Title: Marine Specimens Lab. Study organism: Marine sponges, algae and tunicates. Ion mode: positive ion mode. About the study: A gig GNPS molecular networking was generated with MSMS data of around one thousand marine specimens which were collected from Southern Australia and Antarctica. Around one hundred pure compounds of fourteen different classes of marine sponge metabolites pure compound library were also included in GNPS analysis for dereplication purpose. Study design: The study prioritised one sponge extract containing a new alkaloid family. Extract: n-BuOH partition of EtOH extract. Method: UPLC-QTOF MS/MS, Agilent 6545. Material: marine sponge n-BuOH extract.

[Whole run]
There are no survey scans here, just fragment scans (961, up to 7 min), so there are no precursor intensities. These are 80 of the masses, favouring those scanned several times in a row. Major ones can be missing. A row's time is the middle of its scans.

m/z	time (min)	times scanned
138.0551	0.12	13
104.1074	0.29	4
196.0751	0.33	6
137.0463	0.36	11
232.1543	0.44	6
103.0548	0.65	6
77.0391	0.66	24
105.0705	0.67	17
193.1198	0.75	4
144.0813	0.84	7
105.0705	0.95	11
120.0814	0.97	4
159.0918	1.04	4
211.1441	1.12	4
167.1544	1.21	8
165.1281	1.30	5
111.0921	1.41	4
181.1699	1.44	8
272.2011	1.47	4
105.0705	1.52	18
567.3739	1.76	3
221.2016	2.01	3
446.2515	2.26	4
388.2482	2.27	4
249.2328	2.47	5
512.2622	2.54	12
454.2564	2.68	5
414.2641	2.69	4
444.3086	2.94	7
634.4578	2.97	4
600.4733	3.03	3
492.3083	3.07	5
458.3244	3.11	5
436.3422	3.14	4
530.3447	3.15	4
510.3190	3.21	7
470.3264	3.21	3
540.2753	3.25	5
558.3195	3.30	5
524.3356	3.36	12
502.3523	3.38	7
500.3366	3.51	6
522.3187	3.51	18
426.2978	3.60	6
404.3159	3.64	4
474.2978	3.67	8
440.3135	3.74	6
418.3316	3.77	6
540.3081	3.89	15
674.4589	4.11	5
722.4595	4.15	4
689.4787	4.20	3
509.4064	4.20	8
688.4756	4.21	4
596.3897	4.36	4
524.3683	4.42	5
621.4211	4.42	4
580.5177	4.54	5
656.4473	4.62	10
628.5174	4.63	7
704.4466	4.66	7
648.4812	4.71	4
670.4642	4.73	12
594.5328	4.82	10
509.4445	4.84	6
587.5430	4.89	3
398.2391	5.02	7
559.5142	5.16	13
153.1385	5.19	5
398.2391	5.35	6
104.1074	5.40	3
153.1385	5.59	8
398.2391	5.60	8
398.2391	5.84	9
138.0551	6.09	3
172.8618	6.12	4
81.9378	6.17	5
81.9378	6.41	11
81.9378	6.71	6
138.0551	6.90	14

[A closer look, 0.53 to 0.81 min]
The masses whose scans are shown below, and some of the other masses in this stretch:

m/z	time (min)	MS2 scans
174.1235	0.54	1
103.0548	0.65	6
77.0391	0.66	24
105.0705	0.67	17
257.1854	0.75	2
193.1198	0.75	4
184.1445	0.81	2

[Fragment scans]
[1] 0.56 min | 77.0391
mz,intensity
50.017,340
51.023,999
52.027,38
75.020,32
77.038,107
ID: Tentative composition C6H5+.
Peaks:
51.023 C4H3+ loss of C2H2
77.038 C6H5+ precursor

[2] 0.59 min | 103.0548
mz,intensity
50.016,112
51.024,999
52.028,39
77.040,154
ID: Composition C8H7+; not identified further. This scan alone may not settle the call.
Peaks:
51.024 C4H3+ loss of C4H4
77.040 C6H5+ loss of C2H2

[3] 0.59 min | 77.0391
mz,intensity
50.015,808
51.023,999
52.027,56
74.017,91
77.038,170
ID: Composition C6H5+; not identified further.
Peaks:
51.023 C4H3+ loss of C2H2
77.038 C6H5+ precursor

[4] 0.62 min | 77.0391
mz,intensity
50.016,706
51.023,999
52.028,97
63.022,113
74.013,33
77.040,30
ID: Composition C6H5+; not identified further.
Peaks:
51.023 C4H3+ loss of C2H2
63.022 C5H3+ loss of CH2
77.040 C6H5+ precursor

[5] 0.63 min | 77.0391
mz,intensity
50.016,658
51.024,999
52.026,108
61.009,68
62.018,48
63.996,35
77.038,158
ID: Composition C6H5+; not identified further.
Peaks:
51.024 C4H3+ loss of C2H2
77.038 C6H5+ precursor

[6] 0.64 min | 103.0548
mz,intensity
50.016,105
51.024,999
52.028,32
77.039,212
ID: Composition C8H7+; not identified further.
Peaks:
51.024 C4H3+ loss of C4H4
77.039 C6H5+ loss of C2H2

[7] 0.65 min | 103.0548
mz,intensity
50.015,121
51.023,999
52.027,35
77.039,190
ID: Composition C8H7+; not identified further.
Peaks:
51.023 C4H3+ loss of C4H4
77.039 C6H5+ loss of C2H2

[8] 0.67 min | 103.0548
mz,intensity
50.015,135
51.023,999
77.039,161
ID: Composition C8H7+; not identified further.
Peaks:
51.023 C4H3+ loss of C4H4
77.039 C6H5+ loss of C2H2

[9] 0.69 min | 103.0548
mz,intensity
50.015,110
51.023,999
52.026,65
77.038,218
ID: Composition C8H7+; not identified further.
Peaks:
51.023 C4H3+ loss of C4H4
77.038 C6H5+ loss of C2H2

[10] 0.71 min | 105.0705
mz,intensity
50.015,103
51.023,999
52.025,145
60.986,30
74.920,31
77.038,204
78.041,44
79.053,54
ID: Composition C8H9+; not identified further.
Peaks:
51.023 C4H3+ loss of C4H6
77.038 C6H5+ loss of C2H4
79.053 C6H7+ loss of C2H2

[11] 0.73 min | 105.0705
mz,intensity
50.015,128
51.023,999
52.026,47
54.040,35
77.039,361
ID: Composition C8H9+; not identified further.
Peaks:
51.023 C4H3+ loss of C4H6
77.039 C6H5+ loss of C2H4

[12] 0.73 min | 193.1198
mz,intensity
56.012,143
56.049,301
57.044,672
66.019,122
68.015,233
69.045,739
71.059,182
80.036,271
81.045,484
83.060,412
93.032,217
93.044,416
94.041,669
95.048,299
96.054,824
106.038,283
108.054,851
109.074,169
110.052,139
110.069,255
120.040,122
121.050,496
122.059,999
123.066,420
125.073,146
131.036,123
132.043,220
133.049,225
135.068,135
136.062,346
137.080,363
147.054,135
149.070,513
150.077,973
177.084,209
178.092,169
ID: Composition C8H13N6+; not identified further.
Peaks:
56.049 C3H6N+
57.044 C2H5N2+
69.045 C3H5N2+
71.059 C3H7N2+
81.045 C4H5N2+
83.060 C4H7N2+
93.044 C5H5N2+
94.041 C4H4N3+ loss of C4H9N3
96.054 C4H6N3+ loss of C4H7N3
121.050 C5H5N4+ loss of C3H8N2
123.066 C5H7N4+ loss of C3H6N2
133.049 C6H5N4+ loss of C2H8N2
136.062 C5H6N5+ loss of C3H7N
150.077 C6H8N5+ loss of C2H5N

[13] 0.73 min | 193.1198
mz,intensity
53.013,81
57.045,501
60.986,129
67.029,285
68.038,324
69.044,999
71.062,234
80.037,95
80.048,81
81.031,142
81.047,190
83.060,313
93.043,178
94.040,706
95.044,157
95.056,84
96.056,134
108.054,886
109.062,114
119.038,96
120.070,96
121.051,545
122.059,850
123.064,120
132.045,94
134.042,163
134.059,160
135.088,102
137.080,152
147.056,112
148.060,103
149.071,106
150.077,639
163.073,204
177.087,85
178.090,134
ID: Composition C8H13N6+; not identified further.
Peaks:
53.013 C2HN2+
57.045 C2H5N2+
67.029 C3H3N2+
69.044 C3H5N2+
71.062 C3H7N2+
83.060 C4H7N2+
93.043 C5H5N2+
94.040 C4H4N3+ loss of C4H9N3
96.056 C4H6N3+ loss of C4H7N3
121.051 C5H5N4+ loss of C3H8N2
148.060 C6H6N5+ loss of C2H7N
150.077 C6H8N5+ loss of C2H5N
163.073 C6H7N6+ loss of C2H6
177.087 C7H9N6+ loss of CH4

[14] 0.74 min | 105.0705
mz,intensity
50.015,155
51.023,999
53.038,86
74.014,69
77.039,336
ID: Composition C8H9+; not identified further.
Peaks:
51.023 C4H3+ loss of C4H6
53.038 C4H5+ loss of C4H4
77.039 C6H5+ loss of C2H4

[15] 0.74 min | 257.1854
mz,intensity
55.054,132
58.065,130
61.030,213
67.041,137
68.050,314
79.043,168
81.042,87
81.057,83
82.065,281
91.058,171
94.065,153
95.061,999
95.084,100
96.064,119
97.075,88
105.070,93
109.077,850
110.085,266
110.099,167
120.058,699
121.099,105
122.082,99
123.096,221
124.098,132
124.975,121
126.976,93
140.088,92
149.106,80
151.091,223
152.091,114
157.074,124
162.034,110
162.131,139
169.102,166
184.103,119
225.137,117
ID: Likely formula C13H24N2O3 ([M+H]+, ion C13H25N2O3+). This scan alone may not settle the call.
Peaks:
55.054 C4H7+
58.065 C3H8N+
68.050 C4H6N+
82.065 C5H8N+
94.065 C6H8N+
95.061 C5H7N2+
95.084 C7H11+
97.075 C5H9N2+
105.070 C8H9+
109.077 C6H9N2+
122.082 C4H12NO3+

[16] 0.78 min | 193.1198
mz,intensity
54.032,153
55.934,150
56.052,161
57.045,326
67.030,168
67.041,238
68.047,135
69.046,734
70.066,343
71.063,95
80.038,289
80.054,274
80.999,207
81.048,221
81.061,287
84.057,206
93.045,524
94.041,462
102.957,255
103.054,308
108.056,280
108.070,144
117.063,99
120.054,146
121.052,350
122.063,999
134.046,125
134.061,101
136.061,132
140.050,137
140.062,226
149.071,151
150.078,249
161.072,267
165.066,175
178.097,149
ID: Composition C8H13N6+; not identified further. This scan alone may not settle the call. Much of the strong signal is not assigned to this ion.

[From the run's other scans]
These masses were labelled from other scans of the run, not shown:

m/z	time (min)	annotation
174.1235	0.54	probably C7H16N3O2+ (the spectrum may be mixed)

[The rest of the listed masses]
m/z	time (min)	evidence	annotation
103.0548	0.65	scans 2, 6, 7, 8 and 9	probably C8H7+
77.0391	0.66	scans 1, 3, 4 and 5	tentatively C6H5+
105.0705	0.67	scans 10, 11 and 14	C8H9+
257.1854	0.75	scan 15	probably C13H24N2O3 [M+H]+
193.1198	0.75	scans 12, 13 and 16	C8H13N6+
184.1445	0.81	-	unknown